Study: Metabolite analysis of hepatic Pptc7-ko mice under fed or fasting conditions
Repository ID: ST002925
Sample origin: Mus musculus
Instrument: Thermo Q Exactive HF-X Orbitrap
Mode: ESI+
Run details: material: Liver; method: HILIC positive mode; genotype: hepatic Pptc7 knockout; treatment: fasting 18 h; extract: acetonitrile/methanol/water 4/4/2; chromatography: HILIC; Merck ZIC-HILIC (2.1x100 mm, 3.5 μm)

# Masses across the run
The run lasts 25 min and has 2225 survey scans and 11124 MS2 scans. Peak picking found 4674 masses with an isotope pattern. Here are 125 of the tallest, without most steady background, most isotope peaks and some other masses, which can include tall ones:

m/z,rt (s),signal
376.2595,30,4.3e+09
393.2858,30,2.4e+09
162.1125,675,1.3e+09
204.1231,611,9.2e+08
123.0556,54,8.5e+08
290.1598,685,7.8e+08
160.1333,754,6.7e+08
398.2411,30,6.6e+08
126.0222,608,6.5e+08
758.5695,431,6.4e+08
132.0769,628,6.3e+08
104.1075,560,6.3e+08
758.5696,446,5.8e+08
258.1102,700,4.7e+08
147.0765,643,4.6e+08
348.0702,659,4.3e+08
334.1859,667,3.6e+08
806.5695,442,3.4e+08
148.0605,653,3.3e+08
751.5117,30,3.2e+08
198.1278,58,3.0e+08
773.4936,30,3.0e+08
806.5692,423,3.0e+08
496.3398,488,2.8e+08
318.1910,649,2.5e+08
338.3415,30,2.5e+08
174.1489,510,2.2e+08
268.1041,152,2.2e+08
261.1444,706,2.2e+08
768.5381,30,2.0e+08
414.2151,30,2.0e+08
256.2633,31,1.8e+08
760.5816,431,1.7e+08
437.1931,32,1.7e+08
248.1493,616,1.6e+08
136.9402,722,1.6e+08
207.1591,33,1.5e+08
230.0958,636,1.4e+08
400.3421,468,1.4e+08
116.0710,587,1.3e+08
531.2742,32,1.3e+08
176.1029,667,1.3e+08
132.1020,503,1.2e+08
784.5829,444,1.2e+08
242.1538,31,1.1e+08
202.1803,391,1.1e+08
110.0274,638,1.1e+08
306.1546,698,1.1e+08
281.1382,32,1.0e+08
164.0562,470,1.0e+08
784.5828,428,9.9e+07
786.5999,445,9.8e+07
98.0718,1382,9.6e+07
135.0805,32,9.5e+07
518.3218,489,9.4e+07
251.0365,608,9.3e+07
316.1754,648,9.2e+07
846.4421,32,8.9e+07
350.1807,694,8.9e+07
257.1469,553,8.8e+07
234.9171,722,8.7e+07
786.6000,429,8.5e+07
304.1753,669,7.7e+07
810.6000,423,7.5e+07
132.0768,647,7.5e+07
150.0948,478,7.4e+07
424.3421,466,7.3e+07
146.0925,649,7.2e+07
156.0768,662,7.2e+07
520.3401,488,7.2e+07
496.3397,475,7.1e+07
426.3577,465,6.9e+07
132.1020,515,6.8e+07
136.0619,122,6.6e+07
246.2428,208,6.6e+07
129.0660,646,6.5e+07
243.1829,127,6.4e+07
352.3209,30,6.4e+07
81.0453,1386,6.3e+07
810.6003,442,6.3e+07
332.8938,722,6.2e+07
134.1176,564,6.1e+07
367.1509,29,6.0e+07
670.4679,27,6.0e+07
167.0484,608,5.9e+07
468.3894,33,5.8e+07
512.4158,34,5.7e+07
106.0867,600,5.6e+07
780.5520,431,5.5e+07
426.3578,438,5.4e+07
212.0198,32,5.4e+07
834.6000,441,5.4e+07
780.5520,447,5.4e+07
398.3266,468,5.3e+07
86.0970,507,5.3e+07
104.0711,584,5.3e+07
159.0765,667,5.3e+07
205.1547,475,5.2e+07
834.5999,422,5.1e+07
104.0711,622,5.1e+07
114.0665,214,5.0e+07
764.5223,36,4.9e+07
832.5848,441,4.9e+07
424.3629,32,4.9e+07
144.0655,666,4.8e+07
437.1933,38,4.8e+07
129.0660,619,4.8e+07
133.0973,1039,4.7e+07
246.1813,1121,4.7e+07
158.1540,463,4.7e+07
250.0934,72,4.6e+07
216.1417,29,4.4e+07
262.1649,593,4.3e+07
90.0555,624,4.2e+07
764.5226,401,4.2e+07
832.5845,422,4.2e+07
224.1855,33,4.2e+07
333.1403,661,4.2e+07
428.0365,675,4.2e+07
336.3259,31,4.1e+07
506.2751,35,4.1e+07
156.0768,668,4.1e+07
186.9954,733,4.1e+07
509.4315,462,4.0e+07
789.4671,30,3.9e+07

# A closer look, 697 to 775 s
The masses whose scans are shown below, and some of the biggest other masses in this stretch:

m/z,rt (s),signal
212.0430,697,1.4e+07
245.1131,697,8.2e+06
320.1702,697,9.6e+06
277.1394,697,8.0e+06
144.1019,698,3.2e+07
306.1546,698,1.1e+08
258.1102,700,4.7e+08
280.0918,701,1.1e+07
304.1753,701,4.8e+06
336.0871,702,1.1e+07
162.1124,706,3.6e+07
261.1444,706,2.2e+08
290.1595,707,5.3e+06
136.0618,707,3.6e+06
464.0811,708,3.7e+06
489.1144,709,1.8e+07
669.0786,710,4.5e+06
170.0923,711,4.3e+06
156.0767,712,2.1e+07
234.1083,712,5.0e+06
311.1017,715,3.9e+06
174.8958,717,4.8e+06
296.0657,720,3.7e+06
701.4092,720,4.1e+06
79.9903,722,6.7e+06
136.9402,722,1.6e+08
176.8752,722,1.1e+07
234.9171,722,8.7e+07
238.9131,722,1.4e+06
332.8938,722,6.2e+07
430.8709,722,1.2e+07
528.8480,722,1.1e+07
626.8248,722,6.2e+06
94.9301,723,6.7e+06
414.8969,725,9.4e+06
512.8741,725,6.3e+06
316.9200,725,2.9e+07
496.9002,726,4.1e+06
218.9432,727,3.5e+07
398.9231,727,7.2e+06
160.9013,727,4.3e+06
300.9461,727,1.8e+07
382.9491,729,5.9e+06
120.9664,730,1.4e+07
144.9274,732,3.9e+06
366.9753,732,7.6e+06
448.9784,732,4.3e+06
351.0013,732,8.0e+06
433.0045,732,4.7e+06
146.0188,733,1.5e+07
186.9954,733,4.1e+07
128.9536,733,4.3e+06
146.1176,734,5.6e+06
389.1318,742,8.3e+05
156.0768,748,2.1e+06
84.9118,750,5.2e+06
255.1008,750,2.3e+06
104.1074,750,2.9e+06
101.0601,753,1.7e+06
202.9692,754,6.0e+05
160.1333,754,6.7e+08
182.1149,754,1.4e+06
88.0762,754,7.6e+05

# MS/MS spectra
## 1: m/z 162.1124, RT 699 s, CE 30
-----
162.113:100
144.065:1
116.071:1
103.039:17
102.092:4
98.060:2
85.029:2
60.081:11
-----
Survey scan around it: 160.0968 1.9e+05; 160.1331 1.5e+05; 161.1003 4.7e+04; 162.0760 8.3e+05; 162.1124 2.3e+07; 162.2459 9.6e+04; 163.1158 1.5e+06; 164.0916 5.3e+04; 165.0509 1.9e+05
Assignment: Composition C7H16NO3+; not identified further.
Peak assignments:
60.081: C3H10N+ (loss of C4H6O3)
85.029: C4H5O2+
98.060: C5H8NO+
102.092: C5H12NO+ (loss of C2H4O2)
103.039: C4H7O3+ (loss of C3H9N)
116.071: C5H10NO2+ (loss of C2H6O)
162.113: C7H16NO3+ precursor

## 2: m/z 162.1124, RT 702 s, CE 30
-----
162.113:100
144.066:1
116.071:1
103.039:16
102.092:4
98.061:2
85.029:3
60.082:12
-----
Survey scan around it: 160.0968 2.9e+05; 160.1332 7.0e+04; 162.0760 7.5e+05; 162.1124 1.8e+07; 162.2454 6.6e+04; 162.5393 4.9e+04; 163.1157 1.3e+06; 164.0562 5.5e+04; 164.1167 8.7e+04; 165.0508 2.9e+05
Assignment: Composition C7H16NO3+; not identified further.
Peak assignments:
60.082: C3H10N+ (loss of C4H6O3)
85.029: C4H5O2+
98.061: C5H8NO+
102.092: C5H12NO+ (loss of C2H4O2)
103.039: C4H7O3+ (loss of C3H9N)
116.071: C5H10NO2+ (loss of C2H6O)
162.113: C7H16NO3+ precursor

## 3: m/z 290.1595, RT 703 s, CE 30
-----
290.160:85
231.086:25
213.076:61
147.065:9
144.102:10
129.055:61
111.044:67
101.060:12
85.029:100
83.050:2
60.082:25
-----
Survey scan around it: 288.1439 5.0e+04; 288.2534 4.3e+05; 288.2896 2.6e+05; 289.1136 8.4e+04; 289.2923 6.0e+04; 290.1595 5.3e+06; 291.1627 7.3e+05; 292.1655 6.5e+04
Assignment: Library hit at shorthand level: CAR 6:1;O2 | C13H23NO6 | [M+H]+. Compound class: acylcarnitine.
Peak assignments:
60.082: C3H10N+
85.029: C4H5O2+
111.044: C6H7O2+ (loss of C7H17NO4)
129.055: C6H9O3+ (loss of C7H15NO3)
144.102: C7H14NO2+ (loss of C6H10O4)
213.076: C10H13O5+
231.086: C10H15O6+ (loss of C3H9N)
290.160: C13H24NO6+ precursor

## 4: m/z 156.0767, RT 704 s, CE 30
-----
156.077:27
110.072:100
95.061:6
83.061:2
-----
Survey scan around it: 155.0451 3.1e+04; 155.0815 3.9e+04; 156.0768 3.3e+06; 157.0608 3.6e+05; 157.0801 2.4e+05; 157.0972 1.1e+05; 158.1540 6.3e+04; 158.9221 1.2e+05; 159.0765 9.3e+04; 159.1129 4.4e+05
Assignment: Best structure, with high confidence: histidine, NC(Cc1c[nH]cn1)C(=O)O (C6H9N3O2, [M+H]+). Class: Carboxylic acids and derivatives.
Peak assignments:
95.061: C5H7N2+ (loss of CH3NO2)
110.072: C5H8N3+ histidine immonium
156.077: C6H10N3O2+ precursor
Ranked candidates for C6H9N3O2 [M+H]+:
histidine, NC(Cc1c[nH]cn1)C(=O)O 0.91
none of these 0.09

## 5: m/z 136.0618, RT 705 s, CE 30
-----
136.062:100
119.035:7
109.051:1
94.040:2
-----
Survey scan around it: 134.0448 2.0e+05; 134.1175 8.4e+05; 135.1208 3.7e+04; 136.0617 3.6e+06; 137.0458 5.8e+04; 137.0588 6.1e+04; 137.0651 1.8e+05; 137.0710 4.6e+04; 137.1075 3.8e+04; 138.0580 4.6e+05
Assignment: Composition C5H6N5+; not identified further. Possibly formed in the source.
Peak assignments:
94.040: C4H4N3+ (loss of CH2N2)
109.051: C4H5N4+ (loss of HCN)
119.035: C5H3N4+ (loss of NH3)
136.062: C5H6N5+ precursor

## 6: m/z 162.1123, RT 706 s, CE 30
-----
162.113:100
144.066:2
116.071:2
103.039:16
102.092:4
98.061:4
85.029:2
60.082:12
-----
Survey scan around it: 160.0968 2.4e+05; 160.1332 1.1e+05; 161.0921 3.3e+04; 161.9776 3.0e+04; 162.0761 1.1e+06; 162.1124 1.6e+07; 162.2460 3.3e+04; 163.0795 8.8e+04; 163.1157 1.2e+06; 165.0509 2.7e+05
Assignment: Composition C7H16NO3+; not identified further.
Peak assignments:
60.082: C3H10N+ (loss of C4H6O3)
85.029: C4H5O2+
98.061: C5H8NO+
102.092: C5H12NO+ (loss of C2H4O2)
103.039: C4H7O3+ (loss of C3H9N)
116.071: C5H10NO2+ (loss of C2H6O)
162.113: C7H16NO3+ precursor

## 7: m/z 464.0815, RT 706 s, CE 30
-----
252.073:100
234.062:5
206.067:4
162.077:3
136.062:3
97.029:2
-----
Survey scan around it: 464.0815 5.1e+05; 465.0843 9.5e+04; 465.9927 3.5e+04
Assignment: [M+H]+, C14H18N5O11P, C(=O)(O)CC(Nc1ncnc2c1ncn2C1OC(COP(=O)(O)O)C(O)C1O)C(=O)O, 2-[[9-[(2S,3S,4R,5R)-3,4-dihydroxy-5-(phosphonooxymethyl)oxolan-2-yl]purin-6-yl]amino]butanedioic acid [level 2]. Class: Nucleosides, nucleotides, and analogues > Purine nucleotides.
Peak assignments:
97.029: C5H5O2+
234.062: C8H12NO7+
252.073: C8H14NO8+

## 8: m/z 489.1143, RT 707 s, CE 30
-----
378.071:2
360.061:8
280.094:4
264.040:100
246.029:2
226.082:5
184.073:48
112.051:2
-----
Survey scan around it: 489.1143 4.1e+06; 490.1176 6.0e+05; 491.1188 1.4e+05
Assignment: Putatively Citicoline (C14H27N4O11P2, [M]+): C[N+](C)(C)CCOP(=O)(O)OP(=O)(O)OCC1OC(n2ccc(N)nc2=O)C(O)C1O. (Pyrimidine nucleotides).
Peak assignments:
112.051: C4H6N3O+
184.073: C5H15NO4P+ phosphocholine head group
226.082: C9H12N3O4+
280.094: C12H14N3O5+
360.061: C12H15N3O8P+

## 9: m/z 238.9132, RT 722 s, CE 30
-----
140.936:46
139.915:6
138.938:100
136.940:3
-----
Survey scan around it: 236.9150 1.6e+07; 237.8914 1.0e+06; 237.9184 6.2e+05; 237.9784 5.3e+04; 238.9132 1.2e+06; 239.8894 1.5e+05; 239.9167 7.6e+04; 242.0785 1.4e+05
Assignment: Reads as inorganic or metal-containing ion.

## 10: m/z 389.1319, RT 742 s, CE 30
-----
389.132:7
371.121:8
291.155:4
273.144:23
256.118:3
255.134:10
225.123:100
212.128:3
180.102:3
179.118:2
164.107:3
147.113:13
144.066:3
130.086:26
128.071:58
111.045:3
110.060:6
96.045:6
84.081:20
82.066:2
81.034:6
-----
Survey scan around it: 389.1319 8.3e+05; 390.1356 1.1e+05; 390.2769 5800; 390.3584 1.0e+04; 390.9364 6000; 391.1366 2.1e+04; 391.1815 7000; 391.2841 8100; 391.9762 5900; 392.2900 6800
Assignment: Likely formula C12H25N2O10P ([M+H]+, ion C12H26N2O10P+).
Peak assignments:
81.034: C5H5O+
84.081: C5H10N+
96.045: C5H6NO+
110.060: C6H8NO+
128.071: C6H10NO2+
130.086: C6H12NO2+
147.113: C6H15N2O2+
225.123: C11H17N2O3+
291.155: C12H23N2O6+ (loss of H3PO4)
389.132: C12H26N2O10P+ precursor

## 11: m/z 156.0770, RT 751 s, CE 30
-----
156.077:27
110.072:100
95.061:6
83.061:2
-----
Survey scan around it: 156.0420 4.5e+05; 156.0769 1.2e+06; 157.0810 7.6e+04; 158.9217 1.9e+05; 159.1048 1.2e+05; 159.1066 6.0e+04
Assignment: Best structure, with high confidence: histidine, NC(Cc1c[nH]cn1)C(=O)O (C6H9N3O2, [M+H]+). Class: Carboxylic acids and derivatives.
Peak assignments:
95.061: C5H7N2+ (loss of CH3NO2)
110.072: C5H8N3+ histidine immonium
156.077: C6H10N3O2+ precursor
Ranked candidates for C6H9N3O2 [M+H]+:
histidine, NC(Cc1c[nH]cn1)C(=O)O 0.91
none of these 0.09

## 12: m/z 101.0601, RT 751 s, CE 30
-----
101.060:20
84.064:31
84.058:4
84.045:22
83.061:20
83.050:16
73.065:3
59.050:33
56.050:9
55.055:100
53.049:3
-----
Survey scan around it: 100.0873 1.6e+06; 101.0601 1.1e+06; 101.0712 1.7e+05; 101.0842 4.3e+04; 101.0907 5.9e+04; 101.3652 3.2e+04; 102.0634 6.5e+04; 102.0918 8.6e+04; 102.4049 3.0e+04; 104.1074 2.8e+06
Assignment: Likely formula C5H8O2 ([M+H]+, ion C5H9O2+).
Peak assignments:
55.055: C4H7+ (loss of CH2O2)
59.050: C3H7O+ (loss of C2H2O)
83.050: C5H7O+ (loss of H2O)
101.060: C5H9O2+ precursor
Ranked candidates for C5H8O2 [M+H]+:
5-valerolactone, O=C1CCCCO1 0.13
none of these 0.87

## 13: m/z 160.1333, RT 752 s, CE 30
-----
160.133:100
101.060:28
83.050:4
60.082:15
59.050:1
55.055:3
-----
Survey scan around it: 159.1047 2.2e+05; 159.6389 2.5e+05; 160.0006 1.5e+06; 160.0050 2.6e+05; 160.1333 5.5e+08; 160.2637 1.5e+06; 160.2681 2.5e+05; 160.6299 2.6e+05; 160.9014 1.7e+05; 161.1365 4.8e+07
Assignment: Composition C8H18NO2+; not identified further.
Peak assignments:
55.055: C4H7+ (loss of C4H11NO2)
60.082: C3H10N+ (loss of C5H8O2)
83.050: C5H7O+
101.060: C5H9O2+ (loss of C3H9N)
160.133: C8H18NO2+ precursor

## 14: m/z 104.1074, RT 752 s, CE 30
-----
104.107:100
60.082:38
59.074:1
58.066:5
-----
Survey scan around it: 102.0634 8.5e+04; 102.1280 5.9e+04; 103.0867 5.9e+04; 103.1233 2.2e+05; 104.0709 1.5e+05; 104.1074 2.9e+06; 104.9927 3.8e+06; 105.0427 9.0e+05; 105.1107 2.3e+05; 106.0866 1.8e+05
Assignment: Best structure, with high confidence: Choline, C[N+](C)(C)CCO (C5H14NO, [M]+). Class: Organonitrogen compounds.
Peak assignments:
58.066: C3H8N+ dimethyliminium
60.082: C3H10N+ protonated trimethylamine
104.107: C5H14NO+ precursor
Ranked candidates for C5H14NO [M]+:
Choline, C[N+](C)(C)CCO 0.93
none of these 0.07

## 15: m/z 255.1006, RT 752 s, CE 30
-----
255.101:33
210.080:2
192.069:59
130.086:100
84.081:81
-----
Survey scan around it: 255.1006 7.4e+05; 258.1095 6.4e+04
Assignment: Likely formula C8H18N2O5S ([M+H]+, ion C8H19N2O5S+). Class: Carboxylic acids and derivatives.
Peak assignments:
84.081: C5H10N+ (loss of C3H9NO5S)
130.086: C6H12NO2+ (loss of C2H7NO3S)
192.069: C7H14NO3S+ (loss of CH5NO2)
255.101: C8H19N2O5S+ precursor
Ranked candidates for C8H18N2O5S [M+H]+:
NC(CCCCNCCS(=O)(=O)O)C(=O)O (in silico) 0.23
none of these 0.77

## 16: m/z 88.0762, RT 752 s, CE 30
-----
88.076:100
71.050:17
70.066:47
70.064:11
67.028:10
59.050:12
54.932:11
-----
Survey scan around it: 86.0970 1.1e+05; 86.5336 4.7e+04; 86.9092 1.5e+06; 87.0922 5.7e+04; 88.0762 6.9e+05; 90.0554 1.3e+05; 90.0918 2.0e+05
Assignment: Composition C4H10NO+; not identified further.
Peak assignments:
59.050: C3H7O+ (loss of CH3N)
70.066: C4H8N+ (loss of H2O)
71.050: C4H7O+ (loss of NH3)
88.076: C4H10NO+ precursor
Ranked candidates for C4H9NO [M+H]+:
Isobutyramide, CC(C)C(N)=O 0.04
4-methyloxetan-2-amine, CC1CC(N)O1 0.04
3-ethyloxiran-2-amine, CCC1OC1N 0.04
3-aminobut-3-en-2-ol, C=C(N)C(C)O 0.04
2-methylazetidin-2-ol, CC1(O)CCN1 0.04
none of these 0.80

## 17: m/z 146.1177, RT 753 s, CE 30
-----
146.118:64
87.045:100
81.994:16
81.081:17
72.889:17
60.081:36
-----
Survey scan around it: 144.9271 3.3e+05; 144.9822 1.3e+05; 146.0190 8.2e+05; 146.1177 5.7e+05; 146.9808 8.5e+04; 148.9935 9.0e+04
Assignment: Composition C7H16NO2+; not identified further.
Peak assignments:
60.081: C3H10N+ (loss of C4H6O2)
87.045: C4H7O2+ (loss of C3H9N)
146.118: C7H16NO2+ precursor

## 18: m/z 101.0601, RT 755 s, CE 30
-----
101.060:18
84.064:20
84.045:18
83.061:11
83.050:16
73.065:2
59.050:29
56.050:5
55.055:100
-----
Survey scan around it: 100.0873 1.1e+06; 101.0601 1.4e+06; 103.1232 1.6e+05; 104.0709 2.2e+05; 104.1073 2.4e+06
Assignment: Comes out with scan 13, whose fragments include this mass, so it may be a piece formed before the scan. Without that clue: Likely formula C5H8O2 ([M+H]+, ion C5H9O2+).
Peak assignments:
55.055: C4H7+ (loss of CH2O2)
59.050: C3H7O+ (loss of C2H2O)
83.050: C5H7O+ (loss of H2O)
101.060: C5H9O2+ precursor
Ranked candidates for C5H8O2 [M+H]+:
5-valerolactone, O=C1CCCCO1 0.13
none of these 0.87

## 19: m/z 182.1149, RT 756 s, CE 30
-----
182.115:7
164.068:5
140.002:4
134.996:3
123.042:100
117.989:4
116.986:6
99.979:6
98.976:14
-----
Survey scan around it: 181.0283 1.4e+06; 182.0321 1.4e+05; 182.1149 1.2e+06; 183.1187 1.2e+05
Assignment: Composition C8H17NNaO2+; not identified further. Another ion of the same compound would help confirm this.
Peak assignments:
123.042: C5H8NaO2+ (loss of C3H9N)
182.115: C8H17NNaO2+ precursor

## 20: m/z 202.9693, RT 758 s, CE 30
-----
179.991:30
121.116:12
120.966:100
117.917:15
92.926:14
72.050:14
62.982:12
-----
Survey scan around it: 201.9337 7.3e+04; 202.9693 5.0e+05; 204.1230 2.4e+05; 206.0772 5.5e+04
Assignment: Likely salt cluster ion: C4H6O4Na2K+.

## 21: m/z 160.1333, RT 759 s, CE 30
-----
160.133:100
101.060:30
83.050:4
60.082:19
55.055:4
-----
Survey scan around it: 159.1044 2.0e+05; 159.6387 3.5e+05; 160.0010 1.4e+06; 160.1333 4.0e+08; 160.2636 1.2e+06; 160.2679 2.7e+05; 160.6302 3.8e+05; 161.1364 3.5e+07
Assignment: Composition C8H18NO2+; not identified further.
Peak assignments:
55.055: C4H7+ (loss of C4H11NO2)
60.082: C3H10N+ (loss of C5H8O2)
83.050: C5H7O+
101.060: C5H9O2+ (loss of C3H9N)
160.133: C8H18NO2+ precursor

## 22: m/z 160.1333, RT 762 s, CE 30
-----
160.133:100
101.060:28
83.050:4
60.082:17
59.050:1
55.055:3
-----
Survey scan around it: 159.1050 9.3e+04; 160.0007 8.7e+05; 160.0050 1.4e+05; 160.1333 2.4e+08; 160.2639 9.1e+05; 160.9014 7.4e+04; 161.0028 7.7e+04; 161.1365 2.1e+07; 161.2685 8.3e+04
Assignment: Composition C8H18NO2+; not identified further.
Peak assignments:
55.055: C4H7+ (loss of C4H11NO2)
60.082: C3H10N+ (loss of C5H8O2)
83.050: C5H7O+
101.060: C5H9O2+ (loss of C3H9N)
160.133: C8H18NO2+ precursor

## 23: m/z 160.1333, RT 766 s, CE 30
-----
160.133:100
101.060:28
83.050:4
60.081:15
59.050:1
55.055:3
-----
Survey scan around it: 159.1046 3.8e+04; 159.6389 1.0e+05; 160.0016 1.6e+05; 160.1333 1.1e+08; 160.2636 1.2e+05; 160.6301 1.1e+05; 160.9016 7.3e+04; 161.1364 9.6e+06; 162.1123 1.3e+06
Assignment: Composition C8H18NO2+; not identified further.
Peak assignments:
55.055: C4H7+ (loss of C4H11NO2)
60.081: C3H10N+ (loss of C5H8O2)
83.050: C5H7O+
101.060: C5H9O2+ (loss of C3H9N)
160.133: C8H18NO2+ precursor

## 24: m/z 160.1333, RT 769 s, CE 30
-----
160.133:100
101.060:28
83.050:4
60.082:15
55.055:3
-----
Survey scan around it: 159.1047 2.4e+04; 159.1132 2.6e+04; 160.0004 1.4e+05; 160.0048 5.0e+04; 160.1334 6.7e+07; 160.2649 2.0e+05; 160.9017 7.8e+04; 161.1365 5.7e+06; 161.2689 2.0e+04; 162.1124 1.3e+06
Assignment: Composition C8H18NO2+; not identified further.
Peak assignments:
55.055: C4H7+ (loss of C4H11NO2)
60.082: C3H10N+ (loss of C5H8O2)
83.050: C5H7O+
101.060: C5H9O2+ (loss of C3H9N)
160.133: C8H18NO2+ precursor

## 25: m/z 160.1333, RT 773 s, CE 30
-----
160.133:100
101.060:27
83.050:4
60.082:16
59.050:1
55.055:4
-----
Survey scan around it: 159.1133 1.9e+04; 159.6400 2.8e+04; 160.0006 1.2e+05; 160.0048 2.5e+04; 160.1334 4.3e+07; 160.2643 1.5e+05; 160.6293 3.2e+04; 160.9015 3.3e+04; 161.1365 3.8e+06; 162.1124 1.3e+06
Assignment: Composition C8H18NO2+; not identified further.
Peak assignments:
55.055: C4H7+ (loss of C4H11NO2)
60.082: C3H10N+ (loss of C5H8O2)
83.050: C5H7O+
101.060: C5H9O2+ (loss of C3H9N)
160.133: C8H18NO2+ precursor

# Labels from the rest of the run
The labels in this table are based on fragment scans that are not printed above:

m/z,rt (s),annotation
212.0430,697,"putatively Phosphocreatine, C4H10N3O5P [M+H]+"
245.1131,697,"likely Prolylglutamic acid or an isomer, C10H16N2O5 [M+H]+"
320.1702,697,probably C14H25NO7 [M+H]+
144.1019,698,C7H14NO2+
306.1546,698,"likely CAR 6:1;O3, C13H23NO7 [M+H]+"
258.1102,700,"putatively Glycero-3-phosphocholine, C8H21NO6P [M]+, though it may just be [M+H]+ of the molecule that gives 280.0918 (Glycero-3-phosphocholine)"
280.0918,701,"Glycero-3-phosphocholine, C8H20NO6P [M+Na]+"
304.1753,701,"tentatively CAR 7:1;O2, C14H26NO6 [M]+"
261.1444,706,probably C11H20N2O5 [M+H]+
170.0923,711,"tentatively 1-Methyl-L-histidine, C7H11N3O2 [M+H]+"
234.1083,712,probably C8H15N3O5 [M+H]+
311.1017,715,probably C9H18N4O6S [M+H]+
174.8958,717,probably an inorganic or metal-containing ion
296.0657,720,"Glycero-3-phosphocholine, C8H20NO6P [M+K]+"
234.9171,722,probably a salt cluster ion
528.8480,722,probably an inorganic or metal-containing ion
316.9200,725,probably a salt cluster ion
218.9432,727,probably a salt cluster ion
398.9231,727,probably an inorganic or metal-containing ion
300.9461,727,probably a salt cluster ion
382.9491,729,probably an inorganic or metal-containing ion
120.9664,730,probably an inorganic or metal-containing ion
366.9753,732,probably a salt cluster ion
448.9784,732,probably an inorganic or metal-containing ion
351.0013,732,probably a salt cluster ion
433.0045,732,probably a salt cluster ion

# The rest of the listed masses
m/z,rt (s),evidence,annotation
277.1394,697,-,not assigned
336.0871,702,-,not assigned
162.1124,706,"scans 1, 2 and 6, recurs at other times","C7H16NO3+ (perhaps background, or a peak's tail)"
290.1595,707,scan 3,"putatively CAR 6:1;O2, C13H23NO6 [M+H]+"
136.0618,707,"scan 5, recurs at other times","C5H6N5+ (perhaps background, or a peak's tail)"
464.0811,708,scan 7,"putatively 2-[[9-[(2S,3S,4R,5R)-3,4-dihydroxy-5-(phosphonooxymethyl)oxolan-2-yl]purin-6-yl]amino]butanedioic acid, C14H18N5O11P [M+H]+"
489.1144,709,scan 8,"putatively Citicoline, C14H27N4O11P2 [M]+"
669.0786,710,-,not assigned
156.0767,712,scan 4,"histidine, C6H9N3O2 [M+H]+"
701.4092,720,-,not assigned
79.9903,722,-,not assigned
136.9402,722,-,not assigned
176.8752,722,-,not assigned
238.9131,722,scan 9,probably an inorganic or metal-containing ion
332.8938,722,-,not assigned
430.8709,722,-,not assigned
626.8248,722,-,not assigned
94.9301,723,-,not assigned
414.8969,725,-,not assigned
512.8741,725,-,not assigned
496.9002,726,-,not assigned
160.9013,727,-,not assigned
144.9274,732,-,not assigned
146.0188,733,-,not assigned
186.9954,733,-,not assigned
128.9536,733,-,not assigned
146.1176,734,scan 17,C7H16NO2+
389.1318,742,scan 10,probably C12H25N2O10P [M+H]+
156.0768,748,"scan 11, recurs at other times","histidine, C6H9N3O2 [M+H]+ (perhaps background, or a peak's tail)"
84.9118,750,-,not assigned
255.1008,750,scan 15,probably C8H18N2O5S [M+H]+
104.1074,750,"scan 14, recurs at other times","Choline, C5H14NO [M]+ (perhaps background, or a peak's tail)"
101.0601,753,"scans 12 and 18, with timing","C5H9O2+, probably an in-source fragment of the molecule that gives 160.1333 (C8H18NO2+)"
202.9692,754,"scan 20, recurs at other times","probably a salt cluster ion (perhaps background, or a peak's tail)"
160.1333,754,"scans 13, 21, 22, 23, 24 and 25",C8H18NO2+
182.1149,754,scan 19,probably C8H17NNaO2+
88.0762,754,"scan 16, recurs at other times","C4H10NO+ (perhaps background, or a peak's tail)"